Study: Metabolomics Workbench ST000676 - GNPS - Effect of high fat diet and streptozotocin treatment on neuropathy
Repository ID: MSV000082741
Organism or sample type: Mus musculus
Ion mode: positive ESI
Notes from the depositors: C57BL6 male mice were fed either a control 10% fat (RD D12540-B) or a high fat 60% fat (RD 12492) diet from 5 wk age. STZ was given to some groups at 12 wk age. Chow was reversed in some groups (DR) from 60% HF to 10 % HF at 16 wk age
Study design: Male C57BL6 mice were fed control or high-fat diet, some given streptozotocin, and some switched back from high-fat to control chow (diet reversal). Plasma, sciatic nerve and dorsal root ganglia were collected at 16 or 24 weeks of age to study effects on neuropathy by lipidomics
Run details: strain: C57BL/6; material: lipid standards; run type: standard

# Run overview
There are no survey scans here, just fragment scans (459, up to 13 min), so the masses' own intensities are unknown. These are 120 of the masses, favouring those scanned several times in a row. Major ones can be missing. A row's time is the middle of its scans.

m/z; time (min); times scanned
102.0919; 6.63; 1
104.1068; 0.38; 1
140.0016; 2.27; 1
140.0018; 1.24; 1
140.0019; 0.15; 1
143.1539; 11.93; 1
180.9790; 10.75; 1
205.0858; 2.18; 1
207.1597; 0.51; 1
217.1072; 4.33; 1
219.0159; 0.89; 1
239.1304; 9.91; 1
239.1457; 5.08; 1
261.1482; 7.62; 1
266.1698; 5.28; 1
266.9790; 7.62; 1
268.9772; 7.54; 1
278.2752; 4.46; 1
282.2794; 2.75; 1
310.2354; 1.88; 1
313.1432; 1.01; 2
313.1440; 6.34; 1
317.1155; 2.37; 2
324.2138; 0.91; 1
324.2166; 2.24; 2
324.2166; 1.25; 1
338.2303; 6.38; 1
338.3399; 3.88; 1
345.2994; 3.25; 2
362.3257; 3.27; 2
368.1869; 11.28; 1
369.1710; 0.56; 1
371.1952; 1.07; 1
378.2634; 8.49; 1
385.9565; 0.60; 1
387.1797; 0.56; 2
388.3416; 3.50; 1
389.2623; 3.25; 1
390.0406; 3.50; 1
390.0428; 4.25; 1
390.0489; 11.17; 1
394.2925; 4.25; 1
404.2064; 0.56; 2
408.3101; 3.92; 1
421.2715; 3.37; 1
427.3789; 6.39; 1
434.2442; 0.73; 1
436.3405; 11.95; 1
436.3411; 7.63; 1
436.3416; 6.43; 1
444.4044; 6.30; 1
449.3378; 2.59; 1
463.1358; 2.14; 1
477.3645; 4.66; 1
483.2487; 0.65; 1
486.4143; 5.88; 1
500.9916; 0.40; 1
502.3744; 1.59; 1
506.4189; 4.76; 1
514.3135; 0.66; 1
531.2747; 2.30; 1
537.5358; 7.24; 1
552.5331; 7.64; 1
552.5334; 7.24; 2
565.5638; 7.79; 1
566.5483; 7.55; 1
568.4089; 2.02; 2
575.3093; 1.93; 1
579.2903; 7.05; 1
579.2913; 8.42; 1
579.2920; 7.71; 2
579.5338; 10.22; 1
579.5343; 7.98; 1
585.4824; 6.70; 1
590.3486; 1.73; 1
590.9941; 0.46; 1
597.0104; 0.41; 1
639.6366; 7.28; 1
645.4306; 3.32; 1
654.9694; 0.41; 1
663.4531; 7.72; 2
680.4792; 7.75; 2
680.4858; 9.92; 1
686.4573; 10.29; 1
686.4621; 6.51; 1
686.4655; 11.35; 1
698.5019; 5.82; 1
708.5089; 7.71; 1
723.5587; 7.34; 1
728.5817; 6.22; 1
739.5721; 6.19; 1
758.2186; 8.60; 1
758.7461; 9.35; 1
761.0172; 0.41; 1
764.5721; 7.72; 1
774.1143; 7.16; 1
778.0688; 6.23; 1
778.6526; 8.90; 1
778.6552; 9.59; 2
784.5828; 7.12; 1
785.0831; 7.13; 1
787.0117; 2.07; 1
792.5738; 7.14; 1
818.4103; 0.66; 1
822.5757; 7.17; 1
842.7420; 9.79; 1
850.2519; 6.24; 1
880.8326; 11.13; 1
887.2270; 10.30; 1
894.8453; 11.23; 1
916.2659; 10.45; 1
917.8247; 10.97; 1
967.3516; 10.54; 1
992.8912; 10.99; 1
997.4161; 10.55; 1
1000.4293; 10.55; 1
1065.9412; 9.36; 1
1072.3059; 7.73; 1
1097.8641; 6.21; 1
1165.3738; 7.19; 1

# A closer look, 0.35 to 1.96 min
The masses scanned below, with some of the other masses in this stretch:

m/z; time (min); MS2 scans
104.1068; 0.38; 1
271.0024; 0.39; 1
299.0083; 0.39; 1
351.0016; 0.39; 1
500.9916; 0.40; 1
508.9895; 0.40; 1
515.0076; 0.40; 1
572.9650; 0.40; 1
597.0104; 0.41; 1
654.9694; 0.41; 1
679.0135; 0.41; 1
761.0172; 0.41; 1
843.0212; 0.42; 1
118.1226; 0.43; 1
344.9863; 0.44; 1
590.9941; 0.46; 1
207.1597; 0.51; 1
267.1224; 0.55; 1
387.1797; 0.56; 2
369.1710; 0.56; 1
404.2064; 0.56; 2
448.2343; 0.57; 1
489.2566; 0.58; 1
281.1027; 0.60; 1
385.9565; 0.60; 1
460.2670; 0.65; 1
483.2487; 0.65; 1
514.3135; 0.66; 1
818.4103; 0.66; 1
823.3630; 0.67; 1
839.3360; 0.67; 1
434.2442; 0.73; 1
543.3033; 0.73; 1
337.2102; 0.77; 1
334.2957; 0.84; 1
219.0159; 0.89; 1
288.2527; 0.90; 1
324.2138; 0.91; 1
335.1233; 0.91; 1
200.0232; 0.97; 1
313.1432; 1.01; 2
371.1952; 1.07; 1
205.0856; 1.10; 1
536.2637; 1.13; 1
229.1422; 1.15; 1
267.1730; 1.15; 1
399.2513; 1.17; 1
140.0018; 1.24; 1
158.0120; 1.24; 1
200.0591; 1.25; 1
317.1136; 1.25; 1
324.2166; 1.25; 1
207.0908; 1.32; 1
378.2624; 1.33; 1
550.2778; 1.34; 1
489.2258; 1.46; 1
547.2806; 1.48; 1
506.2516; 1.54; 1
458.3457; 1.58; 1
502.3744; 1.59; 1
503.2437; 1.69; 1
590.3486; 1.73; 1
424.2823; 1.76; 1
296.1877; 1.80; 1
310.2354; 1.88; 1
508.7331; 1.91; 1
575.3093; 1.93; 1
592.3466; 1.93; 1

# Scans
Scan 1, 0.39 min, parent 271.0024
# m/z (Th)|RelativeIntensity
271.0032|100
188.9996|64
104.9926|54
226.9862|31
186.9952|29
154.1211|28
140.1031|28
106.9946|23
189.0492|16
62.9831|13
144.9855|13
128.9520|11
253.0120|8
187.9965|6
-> Formula candidates: C10H8FN2O2S2+ 0.68. If right, neutral C10H7FN2O2S2, [M+H]+. Assuming C10H8FN2O2S2+: assigned ions: 144.9855 C4H2FN2OS+, 104.9926 C2H2FN2S+.

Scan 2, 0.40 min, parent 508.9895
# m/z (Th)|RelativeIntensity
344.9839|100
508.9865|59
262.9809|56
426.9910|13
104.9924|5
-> Likely inorganic or metal-containing ion.

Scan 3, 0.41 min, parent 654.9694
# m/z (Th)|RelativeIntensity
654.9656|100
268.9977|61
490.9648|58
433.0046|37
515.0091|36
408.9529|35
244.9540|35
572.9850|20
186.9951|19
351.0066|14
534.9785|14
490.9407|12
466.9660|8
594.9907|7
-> Probably not a sample metabolite as such: salt cluster ion, C14H21O14ClNa9+.

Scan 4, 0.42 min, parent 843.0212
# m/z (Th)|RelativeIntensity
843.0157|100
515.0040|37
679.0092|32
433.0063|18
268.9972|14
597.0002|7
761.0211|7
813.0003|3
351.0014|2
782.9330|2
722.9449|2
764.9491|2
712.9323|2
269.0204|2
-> Probably not a sample metabolite as such: salt cluster ion, C20H30O20Na11+.

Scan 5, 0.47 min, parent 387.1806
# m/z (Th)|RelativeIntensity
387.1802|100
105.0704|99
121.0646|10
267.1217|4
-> Likely formula C22H26O6 ([M+H]+, ion C22H27O6+).
Peak assignments: 105.0704 C8H9+ | 121.0646 C8H9O+ | 267.1217 C14H19O5+ (C8H8O lost) | 387.1802 C22H27O6+ precursor
Ranked candidates for C22H26O6 [M+H]+: Cc1ccc(C2OC3COC(c4ccc(C)cc4)OC3C(C(O)CO)O2)cc1 (51%) | Cc1ccc(C2OCC(C3OC(c4ccc(C)cc4)OC3C(O)CO)O2)cc1 (5%) | Cc1ccc(C2OCC(C(O)C(O)C3COC(c4ccc(C)cc4)O3)O2)cc1 (4%) | none of these (40%)

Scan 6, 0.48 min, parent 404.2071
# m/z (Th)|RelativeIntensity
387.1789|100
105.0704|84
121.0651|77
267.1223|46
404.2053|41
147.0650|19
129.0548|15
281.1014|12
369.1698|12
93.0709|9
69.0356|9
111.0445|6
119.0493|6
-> Elutes with scan 5, and together they fit one molecule, C22H26O6, as [M+H]+ there and [M+NH4]+ here. That would make the ion C22H30NO6+.
Peak assignments: 93.0709 C7H9+ | 105.0704 C8H9+ | 111.0445 C6H7O2+ | 119.0493 C8H7O+ | 121.0651 C8H9O+ | 129.0548 C6H9O3+ | 147.0650 C6H11O4+ | 267.1223 C14H19O5+ (C8H11NO lost) | 281.1014 C14H17O6+ (C8H13N lost) | 369.1698 C22H25O5+ (H2O + NH3 lost) | 387.1789 C22H27O6+ (NH3 lost) | 404.2053 C22H30NO6+ precursor
Ranked candidates for C22H26O6 [M+NH4]+: Cc1ccc(C2OC3COC(c4ccc(C)cc4)OC3C(C(O)CO)O2)cc1 (47%) | Cc1cccc(C2OC3COC(c4cccc(C)c4)OC3C(C(O)CO)O2)c1 (6%) | Cc1ccccc1C1OC2COC(c3ccccc3C)OC2C(C(O)CO)O1 (5%) | Cc1ccc(C2OCC(C3OC(c4ccc(C)cc4)OC3C(O)CO)O2)cc1 (4%) | none of these (38%)

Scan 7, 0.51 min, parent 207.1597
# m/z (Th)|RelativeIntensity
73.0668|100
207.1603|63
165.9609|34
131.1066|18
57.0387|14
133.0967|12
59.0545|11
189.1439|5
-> Ion formula probably C10H23O4+. This scan alone may not settle the call.

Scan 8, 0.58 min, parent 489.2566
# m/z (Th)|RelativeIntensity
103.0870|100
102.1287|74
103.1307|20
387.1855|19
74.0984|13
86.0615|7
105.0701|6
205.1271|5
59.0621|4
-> By mass alone: 105.0701 C8H9+, 103.0870 C4H11N2O+, 102.1287 C6H16N+.

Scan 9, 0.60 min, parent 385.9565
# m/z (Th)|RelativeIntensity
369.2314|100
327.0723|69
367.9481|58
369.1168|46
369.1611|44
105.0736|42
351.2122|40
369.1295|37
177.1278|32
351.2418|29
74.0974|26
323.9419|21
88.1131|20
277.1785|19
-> Neutral losses: H2O to 367.9481. By mass alone: 88.1131 C5H14N+, 74.0974 C4H12N+.

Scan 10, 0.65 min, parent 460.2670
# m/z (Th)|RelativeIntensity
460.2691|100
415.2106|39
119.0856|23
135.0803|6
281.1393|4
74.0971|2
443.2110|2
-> Ion formula probably C26H38NO6+.
Peak assignments: 74.0971 C4H12N+ | 119.0856 C9H11+ | 135.0803 C9H11O+ | 281.1393 C15H21O5+ (C11H17NO lost) | 415.2106 C24H31O6+ (C2H7N lost) | 460.2691 C26H38NO6+ precursor

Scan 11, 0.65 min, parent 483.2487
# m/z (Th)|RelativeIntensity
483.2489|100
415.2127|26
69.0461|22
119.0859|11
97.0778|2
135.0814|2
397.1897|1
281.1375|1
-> By mass alone: 135.0814 C9H11O+, 119.0859 C9H11+.

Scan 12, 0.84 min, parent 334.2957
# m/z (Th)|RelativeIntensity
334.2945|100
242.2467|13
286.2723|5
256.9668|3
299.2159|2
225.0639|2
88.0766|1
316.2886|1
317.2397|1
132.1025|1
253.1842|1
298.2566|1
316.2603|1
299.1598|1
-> Likely formula C18H39NO4 ([M+H]+, ion C18H40NO4+). This scan alone may not settle the call.
Peak assignments: 88.0766 C4H10NO+ | 132.1025 C6H14NO2+ | 242.2467 C15H32NO+ (C3H8O3 lost) | 286.2723 C17H36NO2+ (CH4O2 lost) | 334.2945 C18H40NO4+ precursor
Ranked candidates for C18H39NO4 [M+H]+: CCCCCCCCCCCC[N+]([O-])(CCO)CCOCCO (in silico) (11%) | 3-[2,3-dihydroxypropyl(dodecyl)amino]propane-1,2-diol, CCCCCCCCCCCCN(CC(O)CO)CC(O)CO (10%) | none of these (79%)

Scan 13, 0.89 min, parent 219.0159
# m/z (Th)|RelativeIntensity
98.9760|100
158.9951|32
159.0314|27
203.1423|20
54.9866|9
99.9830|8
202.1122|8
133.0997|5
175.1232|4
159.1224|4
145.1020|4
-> Probably not a sample metabolite as such: calcium adduct ion, CaC4H9N3O5+.

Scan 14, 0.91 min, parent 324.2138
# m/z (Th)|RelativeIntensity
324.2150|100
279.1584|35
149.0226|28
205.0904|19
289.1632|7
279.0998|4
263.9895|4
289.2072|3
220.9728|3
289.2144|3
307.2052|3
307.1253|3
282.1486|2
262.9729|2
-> Ion formula probably C18H30NO4+. This scan alone may not settle the call.
Peak assignments: 149.0226 C8H5O3+ | 279.1584 C16H23O4+ (C2H7N lost) | 324.2150 C18H30NO4+ precursor

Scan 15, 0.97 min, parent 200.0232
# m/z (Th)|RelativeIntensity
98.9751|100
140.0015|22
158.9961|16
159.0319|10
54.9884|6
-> Probably not a sample metabolite as such: calcium adduct ion, CaC6H10NO4+.

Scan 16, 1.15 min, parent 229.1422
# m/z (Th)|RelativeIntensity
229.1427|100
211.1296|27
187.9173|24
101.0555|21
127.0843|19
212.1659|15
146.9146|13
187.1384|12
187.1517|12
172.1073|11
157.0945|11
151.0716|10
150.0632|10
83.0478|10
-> Ion formula probably C12H21O4+. The call may need more than this one scan.

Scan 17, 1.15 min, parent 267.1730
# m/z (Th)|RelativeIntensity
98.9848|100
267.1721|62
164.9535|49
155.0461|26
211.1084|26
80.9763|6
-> Tentatively Tributyl phosphate, CCCCOP(=O)(OCCCC)OCCCC (C12H27O4P, [M+H]+). Likely class: Organic phosphoric acids and derivatives. This scan alone may not settle the call.
Peak assignments: 98.9848 H4O4P+ (C12H24 lost) | 155.0461 C4H12O4P+ (C8H16 lost) | 211.1084 C8H20O4P+ (C4H8 lost) | 267.1721 C12H28O4P+ precursor
Ranked candidates for C12H27O4P [M+H]+: Tributyl phosphate, CCCCOP(=O)(OCCCC)OCCCC (67%) | Triisobutyl phosphate, CC(C)COP(=O)(OCC(C)C)OCC(C)C (5%) | none of these (28%)

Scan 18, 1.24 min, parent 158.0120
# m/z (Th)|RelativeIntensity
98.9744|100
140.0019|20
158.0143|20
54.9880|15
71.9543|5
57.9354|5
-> Likely inorganic or metal-containing ion.

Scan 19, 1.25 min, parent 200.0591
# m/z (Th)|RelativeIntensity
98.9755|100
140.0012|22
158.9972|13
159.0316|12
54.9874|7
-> Probably not a sample metabolite as such: calcium adduct ion, CaC7H14NO3+.

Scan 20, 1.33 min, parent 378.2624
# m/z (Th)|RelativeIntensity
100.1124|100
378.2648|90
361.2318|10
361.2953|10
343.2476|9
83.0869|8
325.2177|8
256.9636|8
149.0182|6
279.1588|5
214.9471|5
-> Ion formula probably C22H36NO4+. This scan alone may not settle the call.
Peak assignments: 100.1124 C6H14N+ | 279.1588 C16H23O4+ (C6H13N lost) | 325.2177 C22H29O2+ (2 H2O + NH3 lost) | 378.2648 C22H36NO4+ precursor

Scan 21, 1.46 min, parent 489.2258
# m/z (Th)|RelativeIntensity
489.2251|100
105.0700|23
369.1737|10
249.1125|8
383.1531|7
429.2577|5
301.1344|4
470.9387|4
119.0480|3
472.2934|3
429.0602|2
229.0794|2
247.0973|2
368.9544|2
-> By mass alone: 105.0700 C8H9+.

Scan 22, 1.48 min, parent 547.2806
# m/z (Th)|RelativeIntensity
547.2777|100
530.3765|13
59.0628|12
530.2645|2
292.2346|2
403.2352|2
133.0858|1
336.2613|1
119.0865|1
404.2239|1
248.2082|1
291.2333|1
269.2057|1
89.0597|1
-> By mass alone: 119.0865 C9H11+, 89.0597 C4H9O2+.

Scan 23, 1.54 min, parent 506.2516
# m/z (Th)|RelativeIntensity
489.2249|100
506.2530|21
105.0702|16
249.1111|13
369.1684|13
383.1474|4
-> Ion formula probably C30H36NO6+.
Peak assignments: 105.0702 C8H9+ | 249.1111 C14H17O4+ | 369.1684 C22H25O5+ (C8H11NO lost) | 383.1474 C22H23O6+ (C8H13N lost) | 489.2249 C30H33O6+ (NH3 lost) | 506.2530 C30H36NO6+ precursor

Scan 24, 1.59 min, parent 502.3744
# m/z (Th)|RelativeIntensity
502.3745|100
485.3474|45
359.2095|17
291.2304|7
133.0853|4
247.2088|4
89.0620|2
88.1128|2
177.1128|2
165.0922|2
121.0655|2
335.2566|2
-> Likely formula C27H48O7 ([M+NH4]+, ion C27H52NO7+). This scan alone may not settle the call.
Peak assignments: 121.0655 C8H9O+ | 165.0922 C10H13O2+ | 485.3474 C27H49O7+ (NH3 lost) | 502.3745 C27H52NO7+ precursor
Ranked candidates for C27H48O7 [M+NH4]+: CCCCCCCCCc1ccc(OCCOCCOCCOCCOCCOCCO)cc1 (8%) | CCCCCCC(C)(C)c1ccc(OCCOCCOCCOCCOCCOCCO)cc1 (7%) | none of these (85%)

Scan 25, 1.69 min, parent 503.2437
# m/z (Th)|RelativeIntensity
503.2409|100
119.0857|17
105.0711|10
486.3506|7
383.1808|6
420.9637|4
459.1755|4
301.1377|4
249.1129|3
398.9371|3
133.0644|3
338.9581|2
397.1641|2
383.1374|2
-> By mass alone: 119.0857 C9H11+, 105.0711 C8H9+.

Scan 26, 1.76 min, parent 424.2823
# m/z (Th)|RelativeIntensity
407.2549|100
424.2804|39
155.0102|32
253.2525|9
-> Neutral losses: NH3 to 407.2549. Formula candidates: C20H43NO6P+ 0.74; C25H39NNaO3+ 0.21. Assuming C20H43NO6P+: assigned product ions: 407.2549 C20H40O6P+, 253.2525 C17H33O+, 155.0102 C3H8O5P+.

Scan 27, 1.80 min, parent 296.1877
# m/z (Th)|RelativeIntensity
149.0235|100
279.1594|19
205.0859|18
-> [M+NH4]+ of C16H22O4; a weak lead is Dibutyl phthalate, CCCCOC(=O)c1ccccc1C(=O)OCCCC or something close to it. Likely class: Benzene and substituted derivatives.
Peak assignments: 149.0235 C8H5O3+ | 279.1594 C16H23O4+ (NH3 lost)

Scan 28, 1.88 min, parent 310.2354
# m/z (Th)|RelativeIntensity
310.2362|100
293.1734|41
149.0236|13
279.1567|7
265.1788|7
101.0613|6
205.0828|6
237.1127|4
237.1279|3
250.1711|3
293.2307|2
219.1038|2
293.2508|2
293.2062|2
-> The ion is C16H33NNaO3+. Another ion of the same compound would help confirm this.

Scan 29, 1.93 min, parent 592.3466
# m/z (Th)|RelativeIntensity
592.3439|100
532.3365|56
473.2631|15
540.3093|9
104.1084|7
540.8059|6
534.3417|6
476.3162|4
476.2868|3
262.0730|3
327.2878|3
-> Formula candidates: C30H51NNaO9+ 0.14.

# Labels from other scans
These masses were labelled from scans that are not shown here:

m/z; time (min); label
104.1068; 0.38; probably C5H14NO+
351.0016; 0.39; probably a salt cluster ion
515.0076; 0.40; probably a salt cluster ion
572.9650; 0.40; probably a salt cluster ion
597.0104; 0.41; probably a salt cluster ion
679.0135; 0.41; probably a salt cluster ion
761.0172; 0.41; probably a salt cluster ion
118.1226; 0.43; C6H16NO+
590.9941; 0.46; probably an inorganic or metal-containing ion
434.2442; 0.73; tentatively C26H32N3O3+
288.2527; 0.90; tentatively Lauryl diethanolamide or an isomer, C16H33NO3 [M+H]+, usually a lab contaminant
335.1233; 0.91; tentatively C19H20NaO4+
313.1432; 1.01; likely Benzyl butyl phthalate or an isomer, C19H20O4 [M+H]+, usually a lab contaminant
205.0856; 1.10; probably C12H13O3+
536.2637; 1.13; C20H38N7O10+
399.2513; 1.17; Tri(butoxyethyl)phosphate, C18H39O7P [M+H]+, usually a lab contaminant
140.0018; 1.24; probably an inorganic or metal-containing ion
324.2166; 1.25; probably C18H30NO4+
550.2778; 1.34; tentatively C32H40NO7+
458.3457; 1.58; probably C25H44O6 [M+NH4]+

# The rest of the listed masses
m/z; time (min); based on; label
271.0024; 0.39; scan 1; no label
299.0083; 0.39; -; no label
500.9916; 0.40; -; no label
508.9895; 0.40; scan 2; probably an inorganic or metal-containing ion
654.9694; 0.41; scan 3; probably a salt cluster ion
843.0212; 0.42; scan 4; probably a salt cluster ion
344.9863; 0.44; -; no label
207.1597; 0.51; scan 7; tentatively C10H23O4+
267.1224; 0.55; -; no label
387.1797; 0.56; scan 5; probably C22H26O6 [M+H]+
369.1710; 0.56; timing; probably [M+H-H2O]+ of the molecule that gives 387.1797 (C22H26O6)
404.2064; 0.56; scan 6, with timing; probably [M+NH4]+ of the molecule that gives 387.1797 (C22H26O6)
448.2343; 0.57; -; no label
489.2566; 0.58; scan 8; no label
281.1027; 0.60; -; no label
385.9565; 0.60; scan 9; no label
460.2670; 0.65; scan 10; tentatively C26H38NO6+
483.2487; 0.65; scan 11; no label
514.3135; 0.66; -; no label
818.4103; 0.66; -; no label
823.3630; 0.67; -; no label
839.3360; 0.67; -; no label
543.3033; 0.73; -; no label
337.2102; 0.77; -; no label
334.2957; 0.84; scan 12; probably C18H39NO4 [M+H]+
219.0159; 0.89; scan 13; probably a calcium adduct ion
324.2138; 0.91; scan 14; tentatively C18H30NO4+
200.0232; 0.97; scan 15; probably a calcium adduct ion
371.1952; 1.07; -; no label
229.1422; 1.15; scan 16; tentatively C12H21O4+
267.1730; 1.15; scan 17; tentatively Tributyl phosphate, C12H27O4P [M+H]+, usually a lab contaminant
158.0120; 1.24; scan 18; probably an inorganic or metal-containing ion
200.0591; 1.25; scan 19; probably a calcium adduct ion
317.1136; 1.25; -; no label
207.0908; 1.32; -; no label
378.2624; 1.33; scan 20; tentatively C22H36NO4+
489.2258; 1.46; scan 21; no label
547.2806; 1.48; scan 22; no label
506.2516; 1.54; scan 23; tentatively C30H36NO6+
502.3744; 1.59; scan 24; probably C27H48O7 [M+NH4]+
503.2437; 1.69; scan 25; no label
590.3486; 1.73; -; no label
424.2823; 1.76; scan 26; no label
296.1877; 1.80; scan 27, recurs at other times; tentatively Dibutyl phthalate or an isomer, C16H22O4 [M+NH4]+, usually a lab contaminant (perhaps background, or a peak's tail)
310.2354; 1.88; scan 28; probably C16H33NNaO3+
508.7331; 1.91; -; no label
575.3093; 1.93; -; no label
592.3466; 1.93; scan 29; no label

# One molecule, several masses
- At 0.56 min, 3 masses probably come from one molecule, C22H26O6: 387.1797 [M+H]+, 404.2064 [M+NH4]+ and 369.1710 [M+H-H2O]+.